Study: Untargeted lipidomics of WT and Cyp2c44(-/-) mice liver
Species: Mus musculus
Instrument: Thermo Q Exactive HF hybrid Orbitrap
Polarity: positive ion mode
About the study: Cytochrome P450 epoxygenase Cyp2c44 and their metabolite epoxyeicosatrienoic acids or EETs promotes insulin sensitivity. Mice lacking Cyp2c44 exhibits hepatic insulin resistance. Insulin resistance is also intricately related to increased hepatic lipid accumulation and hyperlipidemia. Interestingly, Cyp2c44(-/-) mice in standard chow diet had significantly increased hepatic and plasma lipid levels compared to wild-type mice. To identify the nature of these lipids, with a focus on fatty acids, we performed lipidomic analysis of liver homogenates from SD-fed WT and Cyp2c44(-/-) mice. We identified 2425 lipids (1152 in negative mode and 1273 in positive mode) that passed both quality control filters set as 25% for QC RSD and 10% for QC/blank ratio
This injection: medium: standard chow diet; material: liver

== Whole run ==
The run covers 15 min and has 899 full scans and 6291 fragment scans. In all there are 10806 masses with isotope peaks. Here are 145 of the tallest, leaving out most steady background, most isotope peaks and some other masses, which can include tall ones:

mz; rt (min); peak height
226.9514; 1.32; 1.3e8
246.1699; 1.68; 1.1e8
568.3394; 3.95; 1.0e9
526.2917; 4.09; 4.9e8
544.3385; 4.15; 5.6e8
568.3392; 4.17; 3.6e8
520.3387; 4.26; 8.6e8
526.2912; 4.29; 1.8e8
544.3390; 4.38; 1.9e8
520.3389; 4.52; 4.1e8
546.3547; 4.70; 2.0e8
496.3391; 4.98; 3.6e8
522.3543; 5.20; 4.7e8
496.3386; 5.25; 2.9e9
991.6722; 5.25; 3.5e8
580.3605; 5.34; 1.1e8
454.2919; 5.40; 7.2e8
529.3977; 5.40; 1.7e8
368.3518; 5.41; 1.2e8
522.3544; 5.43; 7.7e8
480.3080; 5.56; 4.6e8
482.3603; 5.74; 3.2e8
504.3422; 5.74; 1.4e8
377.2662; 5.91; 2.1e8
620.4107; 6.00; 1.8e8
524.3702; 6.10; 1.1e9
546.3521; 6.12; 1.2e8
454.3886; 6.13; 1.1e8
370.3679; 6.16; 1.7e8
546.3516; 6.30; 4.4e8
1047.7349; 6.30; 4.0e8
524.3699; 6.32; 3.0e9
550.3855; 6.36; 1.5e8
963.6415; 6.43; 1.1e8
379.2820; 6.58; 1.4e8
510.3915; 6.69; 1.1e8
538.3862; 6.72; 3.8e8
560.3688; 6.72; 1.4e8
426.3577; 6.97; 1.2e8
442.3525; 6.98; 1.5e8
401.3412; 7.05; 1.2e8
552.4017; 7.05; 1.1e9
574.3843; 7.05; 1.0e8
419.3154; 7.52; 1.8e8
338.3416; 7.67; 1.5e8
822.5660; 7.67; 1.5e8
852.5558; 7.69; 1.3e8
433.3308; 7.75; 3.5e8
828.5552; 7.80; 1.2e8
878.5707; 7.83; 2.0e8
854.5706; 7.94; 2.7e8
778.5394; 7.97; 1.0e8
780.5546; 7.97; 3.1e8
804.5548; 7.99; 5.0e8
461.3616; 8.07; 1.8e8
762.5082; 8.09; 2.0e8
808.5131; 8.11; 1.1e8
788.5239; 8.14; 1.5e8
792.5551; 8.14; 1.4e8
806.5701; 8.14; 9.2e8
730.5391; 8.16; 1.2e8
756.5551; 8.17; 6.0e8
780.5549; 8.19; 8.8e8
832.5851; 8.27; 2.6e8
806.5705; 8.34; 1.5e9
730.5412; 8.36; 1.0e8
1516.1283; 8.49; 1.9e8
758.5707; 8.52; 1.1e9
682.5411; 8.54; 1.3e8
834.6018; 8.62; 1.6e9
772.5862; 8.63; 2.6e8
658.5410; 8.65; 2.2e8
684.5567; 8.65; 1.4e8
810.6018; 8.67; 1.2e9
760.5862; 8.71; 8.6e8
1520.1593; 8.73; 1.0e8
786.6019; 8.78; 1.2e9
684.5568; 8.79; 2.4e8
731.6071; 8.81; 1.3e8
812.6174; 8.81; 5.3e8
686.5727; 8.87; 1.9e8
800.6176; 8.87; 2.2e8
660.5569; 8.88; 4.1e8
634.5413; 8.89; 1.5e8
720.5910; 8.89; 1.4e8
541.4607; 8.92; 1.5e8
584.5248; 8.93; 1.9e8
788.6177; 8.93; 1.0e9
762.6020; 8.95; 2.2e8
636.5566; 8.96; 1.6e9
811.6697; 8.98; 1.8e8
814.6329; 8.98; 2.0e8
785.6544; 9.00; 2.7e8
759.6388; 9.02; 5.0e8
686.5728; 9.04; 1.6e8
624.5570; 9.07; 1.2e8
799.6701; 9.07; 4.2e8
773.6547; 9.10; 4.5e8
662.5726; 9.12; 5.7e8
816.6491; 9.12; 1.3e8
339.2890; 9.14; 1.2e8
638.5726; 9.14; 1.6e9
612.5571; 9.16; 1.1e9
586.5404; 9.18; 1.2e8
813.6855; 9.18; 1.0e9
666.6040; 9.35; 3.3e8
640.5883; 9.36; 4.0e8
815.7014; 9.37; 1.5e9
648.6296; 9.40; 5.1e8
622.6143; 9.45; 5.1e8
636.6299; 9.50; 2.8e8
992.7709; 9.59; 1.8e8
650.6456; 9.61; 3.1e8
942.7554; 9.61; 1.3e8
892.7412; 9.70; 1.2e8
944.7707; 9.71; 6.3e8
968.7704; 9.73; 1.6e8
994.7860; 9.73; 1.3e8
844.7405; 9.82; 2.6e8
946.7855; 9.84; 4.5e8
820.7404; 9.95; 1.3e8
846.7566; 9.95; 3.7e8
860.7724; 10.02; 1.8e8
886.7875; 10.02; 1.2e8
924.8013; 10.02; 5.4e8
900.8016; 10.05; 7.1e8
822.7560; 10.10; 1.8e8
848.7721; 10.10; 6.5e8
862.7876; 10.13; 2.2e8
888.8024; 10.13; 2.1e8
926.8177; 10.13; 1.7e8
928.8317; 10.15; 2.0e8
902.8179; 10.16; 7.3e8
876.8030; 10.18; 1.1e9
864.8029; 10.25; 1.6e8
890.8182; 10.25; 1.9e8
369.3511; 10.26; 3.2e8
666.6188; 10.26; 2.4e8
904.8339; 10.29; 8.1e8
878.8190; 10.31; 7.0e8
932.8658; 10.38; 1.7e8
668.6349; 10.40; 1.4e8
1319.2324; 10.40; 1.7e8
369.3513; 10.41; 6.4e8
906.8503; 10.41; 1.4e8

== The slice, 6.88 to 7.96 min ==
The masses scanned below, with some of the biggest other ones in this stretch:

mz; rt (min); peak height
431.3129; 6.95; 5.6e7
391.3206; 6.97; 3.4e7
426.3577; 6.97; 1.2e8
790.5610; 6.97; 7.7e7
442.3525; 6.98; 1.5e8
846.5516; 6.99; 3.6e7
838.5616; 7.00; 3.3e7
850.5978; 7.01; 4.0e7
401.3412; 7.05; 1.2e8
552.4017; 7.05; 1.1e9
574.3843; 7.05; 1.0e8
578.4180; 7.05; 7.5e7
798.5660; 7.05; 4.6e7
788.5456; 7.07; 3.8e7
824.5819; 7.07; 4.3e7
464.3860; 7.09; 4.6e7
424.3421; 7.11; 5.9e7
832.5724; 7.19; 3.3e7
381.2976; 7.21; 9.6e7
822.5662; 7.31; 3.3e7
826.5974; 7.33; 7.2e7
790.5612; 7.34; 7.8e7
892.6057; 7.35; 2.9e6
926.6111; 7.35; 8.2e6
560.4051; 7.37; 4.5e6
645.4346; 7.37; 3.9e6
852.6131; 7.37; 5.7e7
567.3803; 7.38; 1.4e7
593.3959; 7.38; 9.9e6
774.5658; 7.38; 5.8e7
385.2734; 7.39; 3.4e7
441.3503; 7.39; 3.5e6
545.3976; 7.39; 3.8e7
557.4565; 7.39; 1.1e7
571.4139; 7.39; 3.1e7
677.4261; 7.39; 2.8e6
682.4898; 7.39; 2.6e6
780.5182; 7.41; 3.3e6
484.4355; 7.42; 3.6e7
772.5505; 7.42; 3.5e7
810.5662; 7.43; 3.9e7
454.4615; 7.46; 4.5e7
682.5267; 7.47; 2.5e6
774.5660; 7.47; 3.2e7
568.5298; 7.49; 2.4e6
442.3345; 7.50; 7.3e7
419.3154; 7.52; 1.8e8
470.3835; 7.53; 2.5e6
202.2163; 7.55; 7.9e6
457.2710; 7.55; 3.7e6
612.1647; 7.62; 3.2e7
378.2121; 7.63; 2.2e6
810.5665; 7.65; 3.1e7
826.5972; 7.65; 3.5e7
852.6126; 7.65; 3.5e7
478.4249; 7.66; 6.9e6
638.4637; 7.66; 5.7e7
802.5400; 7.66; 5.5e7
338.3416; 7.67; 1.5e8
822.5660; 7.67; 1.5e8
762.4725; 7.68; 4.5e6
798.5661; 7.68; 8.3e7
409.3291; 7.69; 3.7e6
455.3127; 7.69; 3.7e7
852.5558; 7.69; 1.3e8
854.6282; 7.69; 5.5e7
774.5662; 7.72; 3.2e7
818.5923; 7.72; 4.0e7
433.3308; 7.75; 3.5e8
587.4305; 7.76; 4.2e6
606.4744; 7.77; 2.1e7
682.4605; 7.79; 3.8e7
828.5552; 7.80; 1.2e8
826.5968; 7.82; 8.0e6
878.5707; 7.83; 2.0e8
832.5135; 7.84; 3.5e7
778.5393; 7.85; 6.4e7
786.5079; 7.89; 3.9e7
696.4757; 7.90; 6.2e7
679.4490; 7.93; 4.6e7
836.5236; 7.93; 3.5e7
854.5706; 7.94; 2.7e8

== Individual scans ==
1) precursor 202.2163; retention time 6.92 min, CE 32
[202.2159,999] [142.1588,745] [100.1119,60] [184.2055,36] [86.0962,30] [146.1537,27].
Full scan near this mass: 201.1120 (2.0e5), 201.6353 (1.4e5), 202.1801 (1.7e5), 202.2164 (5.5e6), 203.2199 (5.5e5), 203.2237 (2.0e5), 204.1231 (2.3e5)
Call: Ion C12H28NO+, likely [M+H]+ of C12H27NO; structure open.
Peak assignments: 86.0962 C5H12N+; 100.1119 C6H14N+; 142.1588 C9H20N+ (loss of C3H8O); 184.2055 C12H26N+ (loss of H2O); 202.2159 precursor
Structure candidates for C12H27NO [M+H]+, most likely first: 0.16 4-(dibutylamino)butan-2-ol, CCCCN(CCCC)CCC(C)O (in silico); 0.84 none of these

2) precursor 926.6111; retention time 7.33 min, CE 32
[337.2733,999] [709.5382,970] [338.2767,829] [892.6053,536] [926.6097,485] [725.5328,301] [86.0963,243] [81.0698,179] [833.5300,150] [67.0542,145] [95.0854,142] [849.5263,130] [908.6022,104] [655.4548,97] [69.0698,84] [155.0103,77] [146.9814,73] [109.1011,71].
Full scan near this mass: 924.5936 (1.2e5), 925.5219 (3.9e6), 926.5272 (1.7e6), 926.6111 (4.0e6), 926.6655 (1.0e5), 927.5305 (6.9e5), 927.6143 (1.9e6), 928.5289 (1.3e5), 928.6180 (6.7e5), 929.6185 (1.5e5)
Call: Losses from the precursor: H2O to 908.6022. By mass alone: 109.1011 C8H13+, 95.0854 C7H11+, 86.0963 C5H12N+, 81.0698 C6H9+, 69.0698 C5H9+, 67.0542 C5H7+. Formula: undetermined. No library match.

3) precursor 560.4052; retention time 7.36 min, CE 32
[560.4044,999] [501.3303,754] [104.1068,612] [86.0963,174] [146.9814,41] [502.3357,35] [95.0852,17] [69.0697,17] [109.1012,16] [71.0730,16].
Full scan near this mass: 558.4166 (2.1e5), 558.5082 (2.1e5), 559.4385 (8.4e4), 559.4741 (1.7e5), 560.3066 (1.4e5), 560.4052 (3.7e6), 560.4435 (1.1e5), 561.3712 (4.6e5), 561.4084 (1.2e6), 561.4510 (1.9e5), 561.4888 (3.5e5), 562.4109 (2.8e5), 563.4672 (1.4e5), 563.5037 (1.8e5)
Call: Probably LPC O-20:0, C28H60NO6P, as [M+Na]+.
Peak assignments: 86.0963 C5H12N+; 104.1068 C5H14NO+; 146.9814 C2H5NaO4P+; 501.3303 C25H51NaO6P+ (loss of C3H9N); 560.4044 precursor

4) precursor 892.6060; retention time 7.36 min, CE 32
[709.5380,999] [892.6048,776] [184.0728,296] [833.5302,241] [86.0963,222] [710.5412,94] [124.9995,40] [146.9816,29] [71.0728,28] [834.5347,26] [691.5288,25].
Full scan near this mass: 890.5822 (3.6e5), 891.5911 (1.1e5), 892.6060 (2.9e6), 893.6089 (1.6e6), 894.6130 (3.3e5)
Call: Losses from the precursor: C3H9N to 833.5302. By mass alone: 86.0963 C5H12N+. Formula: undetermined. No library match. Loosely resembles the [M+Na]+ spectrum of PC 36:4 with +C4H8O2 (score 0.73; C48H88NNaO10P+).

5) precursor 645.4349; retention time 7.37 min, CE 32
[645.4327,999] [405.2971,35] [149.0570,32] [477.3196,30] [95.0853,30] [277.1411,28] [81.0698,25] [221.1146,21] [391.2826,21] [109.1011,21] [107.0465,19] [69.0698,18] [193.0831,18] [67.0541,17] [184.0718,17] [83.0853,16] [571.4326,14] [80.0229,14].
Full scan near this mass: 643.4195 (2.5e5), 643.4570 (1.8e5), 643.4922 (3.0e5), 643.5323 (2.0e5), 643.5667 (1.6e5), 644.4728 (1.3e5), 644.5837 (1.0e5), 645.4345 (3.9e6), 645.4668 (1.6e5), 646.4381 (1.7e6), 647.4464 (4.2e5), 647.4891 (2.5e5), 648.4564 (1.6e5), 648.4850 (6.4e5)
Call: Losses from the precursor: C2H2O3 to 571.4326. By mass alone: 109.1011 C8H13+, 95.0853 C7H11+, 83.0853 C6H11+, 81.0698 C6H9+, 69.0698 C5H9+, 67.0541 C5H7+. Ranked ion formulas (unconfirmed): C36H62NaO8+ 0.26. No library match.

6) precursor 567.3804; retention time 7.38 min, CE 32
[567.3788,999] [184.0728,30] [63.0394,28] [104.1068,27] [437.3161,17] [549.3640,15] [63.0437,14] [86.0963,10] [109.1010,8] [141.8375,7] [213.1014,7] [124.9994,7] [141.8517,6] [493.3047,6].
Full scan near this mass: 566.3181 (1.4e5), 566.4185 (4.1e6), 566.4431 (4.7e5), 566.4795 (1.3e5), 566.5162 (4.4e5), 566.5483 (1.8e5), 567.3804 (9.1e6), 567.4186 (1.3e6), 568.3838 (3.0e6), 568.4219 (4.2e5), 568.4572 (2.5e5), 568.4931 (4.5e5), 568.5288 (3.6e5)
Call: By mass alone: 109.1010 C8H13+, 104.1068 C5H14NO+, 86.0963 C5H12N+, 63.0437 C2H7O2+. Possible markers: 104.1068 (choline). Formula: undetermined. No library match.

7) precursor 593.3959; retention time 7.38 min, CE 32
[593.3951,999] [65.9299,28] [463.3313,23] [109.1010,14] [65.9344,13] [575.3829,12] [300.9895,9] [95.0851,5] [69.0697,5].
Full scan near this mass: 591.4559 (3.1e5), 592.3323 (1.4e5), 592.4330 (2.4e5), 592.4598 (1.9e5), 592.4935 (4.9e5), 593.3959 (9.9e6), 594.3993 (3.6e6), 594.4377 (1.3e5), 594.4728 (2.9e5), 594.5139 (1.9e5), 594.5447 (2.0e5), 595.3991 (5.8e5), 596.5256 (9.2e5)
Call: Ion formula probably C36H58KO4+. This ion alone may not settle the call.
Peak assignments: 69.0697 C5H9+; 95.0851 C7H11+; 109.1010 C8H13+; 463.3313 C30H48KO+; 575.3829 C36H56KO3+ (loss of H2O); 593.3951 precursor

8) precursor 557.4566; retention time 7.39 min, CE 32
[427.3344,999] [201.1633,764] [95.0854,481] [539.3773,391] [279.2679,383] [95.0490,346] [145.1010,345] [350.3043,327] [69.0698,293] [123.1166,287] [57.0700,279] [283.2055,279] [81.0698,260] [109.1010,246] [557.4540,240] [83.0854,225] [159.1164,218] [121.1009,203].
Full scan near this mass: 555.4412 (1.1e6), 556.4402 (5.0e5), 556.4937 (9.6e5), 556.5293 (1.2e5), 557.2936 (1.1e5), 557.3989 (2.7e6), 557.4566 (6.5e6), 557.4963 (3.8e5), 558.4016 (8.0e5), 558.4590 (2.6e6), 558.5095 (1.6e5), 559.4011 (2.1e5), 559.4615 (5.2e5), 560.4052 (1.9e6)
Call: Ion formula C36H61O4+; adduct and structure open.
Peak assignments: 57.0700 C4H9+; 69.0698 C5H9+; 81.0698 C6H9+; 83.0854 C6H11+; 95.0490 C6H7O+; 95.0854 C7H11+; 109.1010 C8H13+; 145.1010 C11H13+; 159.1164 C12H15+; 201.1633 C15H21+; 279.2679 C19H35O+; 283.2055 C20H27O+; 557.4540 precursor

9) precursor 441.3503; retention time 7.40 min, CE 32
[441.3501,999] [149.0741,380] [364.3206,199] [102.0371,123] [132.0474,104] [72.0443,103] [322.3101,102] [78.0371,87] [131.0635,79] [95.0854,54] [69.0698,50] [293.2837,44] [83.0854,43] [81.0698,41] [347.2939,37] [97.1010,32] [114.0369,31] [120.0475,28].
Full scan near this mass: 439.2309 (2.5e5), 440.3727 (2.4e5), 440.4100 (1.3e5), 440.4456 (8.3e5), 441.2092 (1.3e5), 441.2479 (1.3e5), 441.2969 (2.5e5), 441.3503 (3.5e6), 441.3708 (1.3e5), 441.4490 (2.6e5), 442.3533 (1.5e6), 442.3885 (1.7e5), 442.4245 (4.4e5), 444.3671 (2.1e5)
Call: Ion formula probably C25H49N2O2S+.
Peak assignments: 69.0698 C5H9+; 72.0443 C3H6NO+; 78.0371 C2H8NS+; 81.0698 C6H9+; 83.0854 C6H11+; 95.0854 C7H11+; 97.1010 C7H13+; 102.0371 C4H8NS+; 114.0369 C5H8NS+; 120.0475 C4H10NOS+; 131.0635 C5H11N2S+; 132.0474 C5H10NOS+; 149.0741 C5H13N2OS+; 293.2837 C20H37O+; 322.3101 C21H40NO+; 347.2939 C23H39O2+; 364.3206 C23H42NO2+ (loss of C2H7NS); 441.3501 precursor
Structure candidates for C25H48N2O2S [M+H]+, most likely first: 0.14 CCCCCCCCC=CCCCCCCCCCC(=O)NCCC(=O)NCCS (in silico); 0.86 none of these

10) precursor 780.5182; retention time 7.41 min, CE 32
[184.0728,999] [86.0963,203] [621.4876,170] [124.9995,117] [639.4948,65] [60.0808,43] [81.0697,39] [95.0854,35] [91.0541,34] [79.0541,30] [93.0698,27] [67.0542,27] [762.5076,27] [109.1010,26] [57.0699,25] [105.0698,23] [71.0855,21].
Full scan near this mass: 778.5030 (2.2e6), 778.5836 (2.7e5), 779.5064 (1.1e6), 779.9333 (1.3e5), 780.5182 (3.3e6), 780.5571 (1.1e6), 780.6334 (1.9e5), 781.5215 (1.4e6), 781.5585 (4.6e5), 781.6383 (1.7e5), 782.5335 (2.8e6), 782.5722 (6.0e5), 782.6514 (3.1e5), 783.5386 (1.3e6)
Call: Ion formula C43H75NO9P+; adduct and structure open. Likely class: Glycerophospholipids. A better scan would help confirm this.
Peak assignments: 60.0808 C3H10N+; 86.0963 C5H12N+; 124.9995 C2H6O4P+; 184.0728 C5H15NO4P+

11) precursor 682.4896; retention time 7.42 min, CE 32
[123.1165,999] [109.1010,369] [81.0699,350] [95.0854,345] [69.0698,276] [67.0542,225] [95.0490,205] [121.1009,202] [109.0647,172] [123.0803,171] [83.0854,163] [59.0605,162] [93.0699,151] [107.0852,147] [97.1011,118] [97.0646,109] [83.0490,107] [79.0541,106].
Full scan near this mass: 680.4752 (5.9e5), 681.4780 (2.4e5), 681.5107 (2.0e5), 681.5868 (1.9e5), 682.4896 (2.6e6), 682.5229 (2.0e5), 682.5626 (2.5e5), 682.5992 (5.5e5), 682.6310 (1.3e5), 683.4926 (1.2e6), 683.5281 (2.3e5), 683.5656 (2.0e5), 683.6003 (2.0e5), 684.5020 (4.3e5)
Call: Ranked ion formulas (unconfirmed): C38H68NO9+ 0.51. Top candidate: [M+H]+ of C38H67NO9. Assuming C38H68NO9+: fragments: 109.1010 C8H13+, 109.0647 C7H9O+, 107.0852 C8H11+, 97.1011 C7H13+, 97.0646 C6H9O+, 95.0854 C7H11+, 95.0490 C6H7O+, 93.0699 C7H9+, 83.0854 C6H11+, 83.0490 C5H7O+, 81.0699 C6H9+, 79.0541 C6H7+, 69.0698 C5H9+, 67.0542 C5H7+. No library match.

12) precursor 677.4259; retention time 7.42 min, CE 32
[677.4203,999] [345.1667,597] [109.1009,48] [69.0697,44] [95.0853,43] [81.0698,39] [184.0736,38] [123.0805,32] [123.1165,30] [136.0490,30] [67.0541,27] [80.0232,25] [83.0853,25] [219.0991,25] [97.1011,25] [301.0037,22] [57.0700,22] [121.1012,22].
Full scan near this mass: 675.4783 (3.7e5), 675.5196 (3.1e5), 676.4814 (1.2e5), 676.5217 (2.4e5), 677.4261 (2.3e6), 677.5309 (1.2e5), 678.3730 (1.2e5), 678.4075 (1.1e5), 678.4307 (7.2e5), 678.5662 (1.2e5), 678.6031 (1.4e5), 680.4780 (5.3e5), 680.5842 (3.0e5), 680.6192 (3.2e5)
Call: By mass alone: 109.1009 C8H13+, 95.0853 C7H11+, 81.0698 C6H9+, 69.0697 C5H9+. Ranked ion formulas (unconfirmed): C36H62NaO10+ 0.12. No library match.

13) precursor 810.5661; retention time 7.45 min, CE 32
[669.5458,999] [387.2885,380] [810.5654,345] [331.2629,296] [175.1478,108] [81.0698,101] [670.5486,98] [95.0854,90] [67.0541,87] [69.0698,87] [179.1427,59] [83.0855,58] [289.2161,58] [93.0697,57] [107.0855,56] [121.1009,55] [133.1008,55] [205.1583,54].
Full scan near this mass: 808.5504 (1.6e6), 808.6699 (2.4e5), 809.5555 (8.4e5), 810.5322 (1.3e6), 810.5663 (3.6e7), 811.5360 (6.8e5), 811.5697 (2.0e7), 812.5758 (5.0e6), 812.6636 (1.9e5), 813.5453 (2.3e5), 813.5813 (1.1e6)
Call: Ion formula probably C45H81NO9P+.
Peak assignments: 67.0541 C5H7+; 69.0698 C5H9+; 81.0698 C6H9+; 83.0855 C6H11+; 93.0697 C7H9+; 95.0854 C7H11+; 107.0855 C8H11+; 133.1008 C10H13+; 175.1478 C13H19+; 179.1427 C12H19O+; 205.1583 C14H21O+; 289.2161 C19H29O2+; 331.2629 C22H35O2+; 387.2885 C25H39O3+; 669.5458 C43H73O5+; 810.5654 precursor

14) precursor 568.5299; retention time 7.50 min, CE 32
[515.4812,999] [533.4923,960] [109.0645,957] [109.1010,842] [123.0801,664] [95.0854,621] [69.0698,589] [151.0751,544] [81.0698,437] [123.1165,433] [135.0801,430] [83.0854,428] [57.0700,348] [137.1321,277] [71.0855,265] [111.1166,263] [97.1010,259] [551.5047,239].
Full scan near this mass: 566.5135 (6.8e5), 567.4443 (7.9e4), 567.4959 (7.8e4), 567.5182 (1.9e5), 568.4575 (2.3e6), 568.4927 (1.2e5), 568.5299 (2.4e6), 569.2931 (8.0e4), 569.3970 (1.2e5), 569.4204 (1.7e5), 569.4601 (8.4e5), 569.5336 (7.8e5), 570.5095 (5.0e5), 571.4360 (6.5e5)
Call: Ion formula probably C35H70NO4+. The spectrum may be mixed.
Peak assignments: 57.0700 C4H9+; 69.0698 C5H9+; 71.0855 C5H11+; 81.0698 C6H9+; 83.0854 C6H11+; 95.0854 C7H11+; 97.1010 C7H13+; 109.0645 C7H9O+; 109.1010 C8H13+; 111.1166 C8H15+; 135.0801 C9H11O+; 137.1321 C10H17+; 151.0751 C9H11O2+; 515.4812 C35H63O2+ (loss of 2 H2O + NH3); 533.4923 C35H65O3+ (loss of H2O + NH3); 551.5047 C35H67O4+ (loss of NH3)

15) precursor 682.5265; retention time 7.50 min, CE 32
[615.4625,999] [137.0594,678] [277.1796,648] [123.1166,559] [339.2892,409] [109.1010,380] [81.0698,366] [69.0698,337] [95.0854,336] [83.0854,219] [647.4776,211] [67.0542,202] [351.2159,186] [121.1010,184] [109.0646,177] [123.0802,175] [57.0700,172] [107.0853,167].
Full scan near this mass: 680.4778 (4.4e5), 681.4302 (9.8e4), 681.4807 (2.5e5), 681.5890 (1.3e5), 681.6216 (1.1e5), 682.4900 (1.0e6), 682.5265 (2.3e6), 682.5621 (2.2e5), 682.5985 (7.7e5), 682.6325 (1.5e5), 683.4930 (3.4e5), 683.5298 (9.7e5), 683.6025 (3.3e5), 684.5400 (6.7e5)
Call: Ion formula probably C39H72NO8+. This ion alone may not settle the call.
Peak assignments: 57.0700 C4H9+; 67.0542 C5H7+; 69.0698 C5H9+; 81.0698 C6H9+; 83.0854 C6H11+; 95.0854 C7H11+; 107.0853 C8H11+; 109.0646 C7H9O+; 109.1010 C8H13+; 137.0594 C8H9O2+; 277.1796 C17H25O3+; 339.2892 C21H39O3+; 351.2159 C20H31O5+; 615.4625 C38H63O6+

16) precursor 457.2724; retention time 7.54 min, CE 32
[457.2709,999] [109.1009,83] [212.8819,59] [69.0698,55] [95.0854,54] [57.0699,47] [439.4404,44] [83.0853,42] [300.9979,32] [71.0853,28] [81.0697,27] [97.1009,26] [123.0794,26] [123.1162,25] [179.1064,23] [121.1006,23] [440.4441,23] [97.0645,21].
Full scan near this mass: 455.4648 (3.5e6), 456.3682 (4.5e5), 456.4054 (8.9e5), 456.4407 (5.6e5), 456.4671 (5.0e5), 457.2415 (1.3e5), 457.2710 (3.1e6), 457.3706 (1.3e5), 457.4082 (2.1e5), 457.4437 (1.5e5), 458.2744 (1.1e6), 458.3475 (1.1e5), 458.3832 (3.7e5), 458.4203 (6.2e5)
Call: Tentatively Diisononyl phthalate, CC(C)CCCCCCOC(=O)c1ccccc1C(=O)OCCCCCCC(C)C or a related isomer (C26H42O4, [M+K]+). Likely class: Benzene and substituted derivatives. This ion alone may not settle the call.
Peak assignments: 57.0699 C4H9+; 69.0698 C5H9+; 71.0853 C5H11+; 81.0697 C6H9+; 83.0853 C6H11+; 95.0854 C7H11+; 97.0645 C6H9O+; 97.1009 C7H13+; 109.1009 C8H13+; 179.1064 C11H15O2+; 457.2709 precursor

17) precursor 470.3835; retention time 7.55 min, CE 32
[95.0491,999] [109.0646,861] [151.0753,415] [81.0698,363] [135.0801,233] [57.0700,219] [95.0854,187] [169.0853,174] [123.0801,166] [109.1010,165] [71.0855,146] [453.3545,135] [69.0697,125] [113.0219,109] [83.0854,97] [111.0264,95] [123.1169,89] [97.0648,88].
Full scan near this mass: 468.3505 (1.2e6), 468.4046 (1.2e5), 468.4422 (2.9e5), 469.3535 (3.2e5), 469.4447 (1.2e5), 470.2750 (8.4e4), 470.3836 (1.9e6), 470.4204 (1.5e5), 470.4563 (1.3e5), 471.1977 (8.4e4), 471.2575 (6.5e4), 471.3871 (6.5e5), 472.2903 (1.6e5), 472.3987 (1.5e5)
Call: Ion formula probably C27H52NO5+.
Peak assignments: 57.0700 C4H9+; 69.0697 C5H9+; 71.0855 C5H11+; 81.0698 C6H9+; 83.0854 C6H11+; 95.0491 C6H7O+; 95.0854 C7H11+; 97.0648 C6H9O+; 109.0646 C7H9O+; 109.1010 C8H13+; 135.0801 C9H11O+; 151.0753 C9H11O2+; 169.0853 C9H13O3+; 453.3545 C27H49O5+ (loss of NH3)

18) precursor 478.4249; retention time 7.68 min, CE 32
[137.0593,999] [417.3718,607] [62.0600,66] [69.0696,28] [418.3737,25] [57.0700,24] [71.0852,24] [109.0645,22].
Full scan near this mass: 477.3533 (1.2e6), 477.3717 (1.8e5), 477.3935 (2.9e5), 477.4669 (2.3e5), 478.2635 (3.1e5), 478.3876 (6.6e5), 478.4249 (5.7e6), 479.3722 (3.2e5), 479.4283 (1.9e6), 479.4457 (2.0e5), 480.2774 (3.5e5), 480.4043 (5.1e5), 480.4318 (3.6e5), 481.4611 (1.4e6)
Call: Ion formula probably C30H56NO3+.
Peak assignments: 62.0600 C2H8NO+; 137.0593 C8H9O2+; 417.3718 C28H49O2+ (loss of C2H7NO)

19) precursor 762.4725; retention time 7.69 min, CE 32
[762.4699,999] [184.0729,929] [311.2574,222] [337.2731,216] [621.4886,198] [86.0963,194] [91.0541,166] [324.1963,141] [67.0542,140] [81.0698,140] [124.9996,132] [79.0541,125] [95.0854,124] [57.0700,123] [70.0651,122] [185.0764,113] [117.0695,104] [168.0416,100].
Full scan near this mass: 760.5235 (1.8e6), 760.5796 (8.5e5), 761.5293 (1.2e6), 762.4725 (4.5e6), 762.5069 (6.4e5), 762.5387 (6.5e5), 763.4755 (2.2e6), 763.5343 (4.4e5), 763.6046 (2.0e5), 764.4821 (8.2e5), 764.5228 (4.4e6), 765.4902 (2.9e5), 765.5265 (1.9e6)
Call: By mass alone: 117.0695 C9H9+, 95.0854 C7H11+, 91.0541 C7H7+, 86.0963 C5H12N+, 81.0698 C6H9+, 79.0541 C6H7+, 70.0651 C4H8N+, 67.0542 C5H7+, 57.0700 C4H9+. Possible markers: 91.0541 (benzyl or tropylium). Formula: undetermined. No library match.

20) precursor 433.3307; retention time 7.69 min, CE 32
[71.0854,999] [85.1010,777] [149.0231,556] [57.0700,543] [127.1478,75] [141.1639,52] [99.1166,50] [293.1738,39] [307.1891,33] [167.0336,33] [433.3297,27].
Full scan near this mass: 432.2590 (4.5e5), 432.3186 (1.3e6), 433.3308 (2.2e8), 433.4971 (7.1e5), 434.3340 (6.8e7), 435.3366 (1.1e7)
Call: Ion C27H45O4+, likely [M+H]+ of C27H44O4; structure open. Likely class: Benzene and substituted derivatives.
Peak assignments: 57.0700 C4H9+; 71.0854 C5H11+; 85.1010 C6H13+; 99.1166 C7H15+; 127.1478 C9H19+; 141.1639 C10H21+; 149.0231 C8H5O3+; 433.3297 precursor
Structure candidates for C27H44O4 [M+H]+, most likely first: 0.14 CC(C)CCCCCCCOC(=O)c1ccccc1C(=O)OCCCCCCC(C)C; 0.09 2-O-decyl 1-O-nonyl benzene-1,2-dicarboxylate, CCCCCCCCCCOC(=O)c1ccccc1C(=O)OCCCCCCCCC; 0.77 none of these

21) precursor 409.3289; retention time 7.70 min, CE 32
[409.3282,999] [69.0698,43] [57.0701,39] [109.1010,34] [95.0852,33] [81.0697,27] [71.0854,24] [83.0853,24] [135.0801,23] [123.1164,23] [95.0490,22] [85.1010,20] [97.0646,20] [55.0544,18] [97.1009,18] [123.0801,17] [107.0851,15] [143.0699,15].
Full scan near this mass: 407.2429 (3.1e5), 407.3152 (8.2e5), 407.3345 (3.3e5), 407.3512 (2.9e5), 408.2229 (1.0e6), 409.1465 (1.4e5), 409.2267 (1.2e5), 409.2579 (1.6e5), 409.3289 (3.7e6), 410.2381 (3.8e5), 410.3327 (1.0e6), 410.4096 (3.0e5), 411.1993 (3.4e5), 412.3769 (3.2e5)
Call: Ranked ion formulas (unconfirmed): C25H45O4+ 0.55; C23H46NaO4+ 0.14. Assuming C25H45O4+: assigned product ions: 143.0699 C7H11O3+, 135.0801 C9H11O+, 109.1010 C8H13+, 107.0851 C8H11+, 97.1009 C7H13+, 97.0646 C6H9O+, 95.0852 C7H11+, 95.0490 C6H7O+, 85.1010 C6H13+, 83.0853 C6H11+, 81.0697 C6H9+, 71.0854 C5H11+, 69.0698 C5H9+, 57.0701 C4H9+, 55.0544 C4H7+. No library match.

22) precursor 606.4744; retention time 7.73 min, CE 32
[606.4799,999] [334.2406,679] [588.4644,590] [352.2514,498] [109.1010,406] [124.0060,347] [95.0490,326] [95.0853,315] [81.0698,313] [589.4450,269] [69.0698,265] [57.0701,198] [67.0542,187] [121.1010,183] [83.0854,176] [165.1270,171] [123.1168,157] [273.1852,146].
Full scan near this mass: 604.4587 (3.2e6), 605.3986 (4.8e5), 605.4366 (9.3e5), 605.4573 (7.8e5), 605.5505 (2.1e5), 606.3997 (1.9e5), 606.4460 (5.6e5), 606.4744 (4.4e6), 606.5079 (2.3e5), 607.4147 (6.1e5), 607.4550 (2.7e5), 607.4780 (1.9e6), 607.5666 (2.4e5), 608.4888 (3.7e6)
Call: Losses from the precursor: NH3 to 589.4450, H2O to 588.4644. By mass alone: 109.1010 C8H13+, 95.0853 C7H11+, 83.0854 C6H11+, 81.0698 C6H9+, 69.0698 C5H9+, 67.0542 C5H7+, 57.0701 C4H9+. Ranked ion formulas (unconfirmed): C33H68NO6S+ 0.11. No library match.

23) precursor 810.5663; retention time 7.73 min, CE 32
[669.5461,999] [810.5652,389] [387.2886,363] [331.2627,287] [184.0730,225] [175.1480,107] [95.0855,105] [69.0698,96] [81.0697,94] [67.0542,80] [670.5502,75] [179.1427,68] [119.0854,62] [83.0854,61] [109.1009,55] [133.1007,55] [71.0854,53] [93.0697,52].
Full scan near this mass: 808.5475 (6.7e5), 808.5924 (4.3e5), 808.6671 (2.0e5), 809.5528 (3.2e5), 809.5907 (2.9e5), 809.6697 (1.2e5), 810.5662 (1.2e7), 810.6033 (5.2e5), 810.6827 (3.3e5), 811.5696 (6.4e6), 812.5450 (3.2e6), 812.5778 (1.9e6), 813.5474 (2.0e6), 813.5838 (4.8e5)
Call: Ion formula probably C45H81NO9P+. Likely class: Glycerophospholipids.
Peak assignments: 67.0542 C5H7+; 69.0698 C5H9+; 71.0854 C5H11+; 81.0697 C6H9+; 83.0854 C6H11+; 93.0697 C7H9+; 95.0855 C7H11+; 109.1009 C8H13+; 119.0854 C9H11+; 133.1007 C10H13+; 175.1480 C13H19+; 179.1427 C12H19O+; 184.0730 C5H15NO4P+; 331.2627 C22H35O2+; 387.2886 C25H39O3+; 669.5461 C43H73O5+; 810.5652 precursor

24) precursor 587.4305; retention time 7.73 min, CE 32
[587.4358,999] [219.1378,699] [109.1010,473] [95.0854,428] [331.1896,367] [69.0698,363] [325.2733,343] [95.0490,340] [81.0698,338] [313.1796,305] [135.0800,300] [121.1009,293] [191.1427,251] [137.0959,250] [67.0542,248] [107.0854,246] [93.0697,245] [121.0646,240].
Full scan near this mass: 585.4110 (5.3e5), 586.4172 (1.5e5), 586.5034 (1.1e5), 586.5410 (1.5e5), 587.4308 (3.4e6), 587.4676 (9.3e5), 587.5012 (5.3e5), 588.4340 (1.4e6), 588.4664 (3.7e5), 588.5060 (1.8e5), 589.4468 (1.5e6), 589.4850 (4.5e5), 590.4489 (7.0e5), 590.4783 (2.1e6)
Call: Ranked ion formulas (unconfirmed): C36H59O6+ 0.61. Top candidate: [M+H]+ of C36H58O6. Assuming C36H59O6+: assigned product ions: 331.1896 C20H27O4+, 325.2733 C20H37O3+, 313.1796 C20H25O3+, 219.1378 C14H19O2+, 191.1427 C13H19O+, 137.0959 C9H13O+, 135.0800 C9H11O+, 121.0646 C8H9O+, 109.1010 C8H13+, 107.0854 C8H11+, 95.0854 C7H11+, 95.0490 C6H7O+, 93.0697 C7H9+, 81.0698 C6H9+, 69.0698 C5H9+, 67.0542 C5H7+. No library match.

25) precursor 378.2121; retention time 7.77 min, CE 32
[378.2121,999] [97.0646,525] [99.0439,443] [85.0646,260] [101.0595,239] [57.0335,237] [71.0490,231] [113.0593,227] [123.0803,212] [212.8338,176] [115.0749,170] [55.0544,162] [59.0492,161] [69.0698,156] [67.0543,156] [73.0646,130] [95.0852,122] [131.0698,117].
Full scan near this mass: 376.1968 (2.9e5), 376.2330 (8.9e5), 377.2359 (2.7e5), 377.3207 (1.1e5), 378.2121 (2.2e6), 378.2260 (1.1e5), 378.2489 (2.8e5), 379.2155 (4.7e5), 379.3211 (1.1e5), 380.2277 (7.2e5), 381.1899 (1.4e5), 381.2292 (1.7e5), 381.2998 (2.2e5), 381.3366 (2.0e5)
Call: Ion formula probably C17H32NO8+. A better scan would help confirm this.
Peak assignments: 55.0544 C4H7+; 57.0335 C3H5O+; 59.0492 C3H7O+; 67.0543 C5H7+; 69.0698 C5H9+; 71.0490 C4H7O+; 73.0646 C4H9O+; 85.0646 C5H9O+; 95.0852 C7H11+; 97.0646 C6H9O+; 99.0439 C5H7O2+; 101.0595 C5H9O2+; 113.0593 C6H9O2+; 115.0749 C6H11O2+; 131.0698 C6H11O3+; 378.2121 precursor
Structure candidates for C17H28O8 [M+NH4]+, most likely first: 0.19 C(OCC(COCC1CO1)(COCC1CO1)COCC1CO1)C1CO1; 0.81 none of these

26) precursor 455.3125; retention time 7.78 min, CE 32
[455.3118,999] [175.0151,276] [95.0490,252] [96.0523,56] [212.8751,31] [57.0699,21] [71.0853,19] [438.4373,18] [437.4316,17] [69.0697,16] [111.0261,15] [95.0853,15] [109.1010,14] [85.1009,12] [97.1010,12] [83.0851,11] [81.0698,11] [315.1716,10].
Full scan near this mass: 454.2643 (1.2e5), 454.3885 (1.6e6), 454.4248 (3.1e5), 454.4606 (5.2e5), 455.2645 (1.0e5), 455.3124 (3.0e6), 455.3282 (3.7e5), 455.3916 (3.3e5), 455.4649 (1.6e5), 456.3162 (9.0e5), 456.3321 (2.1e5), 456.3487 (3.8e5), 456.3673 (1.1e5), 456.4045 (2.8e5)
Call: Ion formula probably C27H44NaO4+. A better scan would help confirm this.
Peak assignments: 57.0699 C4H9+; 69.0697 C5H9+; 71.0853 C5H11+; 83.0851 C6H11+; 85.1009 C6H13+; 95.0490 C6H7O+; 95.0853 C7H11+; 97.1010 C7H13+; 109.1010 C8H13+; 455.3118 precursor
Structure candidates for C27H44O4 [M+Na]+, most likely first: 0.06 CC(C)CCCCCCCOC(=O)c1ccccc1C(=O)OCCCCCCC(C)C; 0.05 2-O-decyl 1-O-nonyl benzene-1,2-dicarboxylate, CCCCCCCCCCOC(=O)c1ccccc1C(=O)OCCCCCCCCC; 0.89 none of these

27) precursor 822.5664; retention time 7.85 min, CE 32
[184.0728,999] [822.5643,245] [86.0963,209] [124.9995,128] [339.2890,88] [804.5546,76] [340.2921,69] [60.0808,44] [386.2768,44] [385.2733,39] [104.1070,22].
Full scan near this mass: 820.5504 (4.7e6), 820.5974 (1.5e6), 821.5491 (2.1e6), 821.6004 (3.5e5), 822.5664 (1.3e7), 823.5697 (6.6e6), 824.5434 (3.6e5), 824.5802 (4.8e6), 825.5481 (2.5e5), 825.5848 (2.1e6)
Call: Ion C46H81NO9P+, likely [M+H]+ of C46H80NO9P; structure open.
Peak assignments: 60.0808 C3H10N+; 86.0963 C5H12N+; 124.9995 C2H6O4P+; 184.0728 C5H15NO4P+; 339.2890 C21H39O3+; 804.5546 C46H79NO8P+ (loss of H2O); 822.5643 precursor

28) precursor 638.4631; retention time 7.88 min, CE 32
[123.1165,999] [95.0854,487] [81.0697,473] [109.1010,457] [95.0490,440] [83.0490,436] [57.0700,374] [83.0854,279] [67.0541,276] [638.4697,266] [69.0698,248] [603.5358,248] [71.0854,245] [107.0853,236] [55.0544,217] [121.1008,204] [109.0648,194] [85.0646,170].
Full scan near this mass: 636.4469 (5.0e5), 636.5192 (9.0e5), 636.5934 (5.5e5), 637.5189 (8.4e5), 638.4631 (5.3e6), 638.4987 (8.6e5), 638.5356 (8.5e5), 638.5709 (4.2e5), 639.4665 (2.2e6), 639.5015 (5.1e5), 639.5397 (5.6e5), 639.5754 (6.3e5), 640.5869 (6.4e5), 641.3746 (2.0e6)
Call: Ion C36H64NO8+, likely [M+NH4]+ of C36H60O8; structure open.
Peak assignments: 55.0544 C4H7+; 57.0700 C4H9+; 67.0541 C5H7+; 69.0698 C5H9+; 71.0854 C5H11+; 81.0697 C6H9+; 83.0490 C5H7O+; 83.0854 C6H11+; 85.0646 C5H9O+; 95.0490 C6H7O+; 95.0854 C7H11+; 107.0853 C8H11+; 109.0648 C7H9O+; 109.1010 C8H13+

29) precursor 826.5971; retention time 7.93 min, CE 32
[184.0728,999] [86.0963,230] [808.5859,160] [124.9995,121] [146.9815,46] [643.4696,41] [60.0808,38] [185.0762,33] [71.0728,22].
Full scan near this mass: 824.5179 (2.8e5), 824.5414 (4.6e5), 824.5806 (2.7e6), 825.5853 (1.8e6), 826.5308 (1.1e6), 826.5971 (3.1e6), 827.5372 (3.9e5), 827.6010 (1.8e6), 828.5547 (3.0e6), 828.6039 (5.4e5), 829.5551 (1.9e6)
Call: Ion C46H85NO9P+, likely [M+H]+ of C46H84NO9P; structure open. Likely class: Glycerophospholipids.
Peak assignments: 86.0963 C5H12N+; 124.9995 C2H6O4P+; 184.0728 C5H15NO4P+; 643.4696 C36H68O7P+; 808.5859 C46H83NO8P+ (loss of H2O)

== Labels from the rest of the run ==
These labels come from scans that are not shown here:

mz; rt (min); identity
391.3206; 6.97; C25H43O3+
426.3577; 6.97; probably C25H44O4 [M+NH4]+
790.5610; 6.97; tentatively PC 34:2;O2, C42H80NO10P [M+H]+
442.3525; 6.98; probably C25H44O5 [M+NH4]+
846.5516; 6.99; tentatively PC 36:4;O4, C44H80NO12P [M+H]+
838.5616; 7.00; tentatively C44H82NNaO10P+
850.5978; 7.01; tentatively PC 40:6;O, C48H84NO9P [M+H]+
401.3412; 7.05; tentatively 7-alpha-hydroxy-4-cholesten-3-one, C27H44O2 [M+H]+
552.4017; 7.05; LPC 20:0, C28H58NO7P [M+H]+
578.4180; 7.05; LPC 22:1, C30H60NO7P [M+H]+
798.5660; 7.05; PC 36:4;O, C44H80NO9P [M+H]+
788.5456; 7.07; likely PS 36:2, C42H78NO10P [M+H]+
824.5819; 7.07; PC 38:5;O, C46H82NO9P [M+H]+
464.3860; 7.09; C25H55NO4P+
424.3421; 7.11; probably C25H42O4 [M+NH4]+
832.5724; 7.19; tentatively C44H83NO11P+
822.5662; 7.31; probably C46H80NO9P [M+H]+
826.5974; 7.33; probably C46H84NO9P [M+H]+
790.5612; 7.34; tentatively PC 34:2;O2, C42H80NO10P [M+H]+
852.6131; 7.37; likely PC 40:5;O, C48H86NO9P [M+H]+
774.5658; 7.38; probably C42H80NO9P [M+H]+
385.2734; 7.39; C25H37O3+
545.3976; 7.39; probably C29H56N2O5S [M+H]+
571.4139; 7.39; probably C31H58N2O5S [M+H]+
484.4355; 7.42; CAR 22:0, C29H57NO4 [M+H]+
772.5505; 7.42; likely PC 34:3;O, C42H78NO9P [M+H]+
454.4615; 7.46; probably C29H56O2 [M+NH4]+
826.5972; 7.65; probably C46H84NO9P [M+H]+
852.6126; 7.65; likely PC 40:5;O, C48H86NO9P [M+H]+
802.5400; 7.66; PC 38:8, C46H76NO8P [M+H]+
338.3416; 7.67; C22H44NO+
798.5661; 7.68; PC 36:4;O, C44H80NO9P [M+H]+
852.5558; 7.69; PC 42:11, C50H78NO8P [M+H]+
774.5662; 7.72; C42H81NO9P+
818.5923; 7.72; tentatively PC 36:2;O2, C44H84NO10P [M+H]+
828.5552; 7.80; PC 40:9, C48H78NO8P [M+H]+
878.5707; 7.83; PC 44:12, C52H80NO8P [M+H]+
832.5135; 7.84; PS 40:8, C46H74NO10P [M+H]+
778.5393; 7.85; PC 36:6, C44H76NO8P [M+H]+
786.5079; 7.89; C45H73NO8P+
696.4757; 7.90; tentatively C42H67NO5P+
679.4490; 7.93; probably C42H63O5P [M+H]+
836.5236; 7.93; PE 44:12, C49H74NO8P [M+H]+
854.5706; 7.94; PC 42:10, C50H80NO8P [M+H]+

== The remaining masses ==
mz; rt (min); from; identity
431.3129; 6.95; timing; probably [M+Na]+ of the molecule that gives 426.3577 (C25H44O4)
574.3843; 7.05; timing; probably [M+Na]+ of the molecule that gives 552.4017 (LPC 20:0)
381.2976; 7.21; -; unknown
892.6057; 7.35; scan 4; unknown
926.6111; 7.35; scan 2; unknown
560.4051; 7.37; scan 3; likely LPC O-20:0, C28H60NO6P [M+Na]+
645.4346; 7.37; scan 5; unknown
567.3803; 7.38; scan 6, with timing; probably [M+Na]+ of the molecule that gives 545.3976 (C29H56N2O5S)
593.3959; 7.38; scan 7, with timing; tentatively C36H58KO4+, though it may just be [M+Na]+ of the molecule that gives 571.4139 (C31H58N2O5S)
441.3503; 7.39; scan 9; tentatively C25H49N2O2S+
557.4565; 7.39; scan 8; C36H61O4+
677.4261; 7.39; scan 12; unknown
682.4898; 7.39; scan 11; unknown
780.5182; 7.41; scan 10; probably C43H75NO9P+
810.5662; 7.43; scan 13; tentatively C45H81NO9P+
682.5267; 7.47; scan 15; tentatively C39H72NO8+
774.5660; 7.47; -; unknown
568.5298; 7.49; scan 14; tentatively C35H70NO4+ (the spectrum may be mixed)
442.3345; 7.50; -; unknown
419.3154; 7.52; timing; probably [M+H]+ of the molecule that gives 457.2710 (tentatively Diisononyl phthalate or an isomer), usually a lab contaminant
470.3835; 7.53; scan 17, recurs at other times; tentatively C27H52NO5+ (perhaps background, or a peak's tail)
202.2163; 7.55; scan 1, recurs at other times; probably C12H27NO [M+H]+ (perhaps background, or a peak's tail)
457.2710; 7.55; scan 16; tentatively Diisononyl phthalate or an isomer, C26H42O4 [M+K]+, usually a lab contaminant
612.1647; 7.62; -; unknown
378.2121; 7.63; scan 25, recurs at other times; tentatively C17H32NO8+ (perhaps background, or a peak's tail)
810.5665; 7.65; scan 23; tentatively C45H81NO9P+
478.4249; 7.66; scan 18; tentatively C30H56NO3+
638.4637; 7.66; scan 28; probably C36H60O8 [M+NH4]+
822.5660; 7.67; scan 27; probably C46H80NO9P [M+H]+
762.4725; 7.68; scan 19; unknown
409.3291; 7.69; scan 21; unknown
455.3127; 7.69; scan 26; tentatively C27H44NaO4+
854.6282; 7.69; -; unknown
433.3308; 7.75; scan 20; probably C27H44O4 [M+H]+
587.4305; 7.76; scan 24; unknown
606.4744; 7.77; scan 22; unknown
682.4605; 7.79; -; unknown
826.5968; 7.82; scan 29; probably C46H84NO9P [M+H]+

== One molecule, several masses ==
- At 6.97 min, 2 masses probably come from one molecule, C25H44O4: 426.3577 [M+NH4]+ and 431.3129 [M+Na]+.
- At 7.05 min, 2 masses probably come from one molecule, LPC 20:0 (C28H58NO7P): 552.4017 [M+H]+ and 574.3843 [M+Na]+.
- At 7.39 min, 2 masses probably come from one molecule, C29H56N2O5S: 545.3976 [M+H]+ and 567.3803 [M+Na]+.
- At 7.55 min, 2 masses probably come from one molecule, tentatively Diisononyl phthalate or an isomer (C26H42O4), usually a lab contaminant: 457.2710 [M+K]+ and 419.3154 [M+H]+.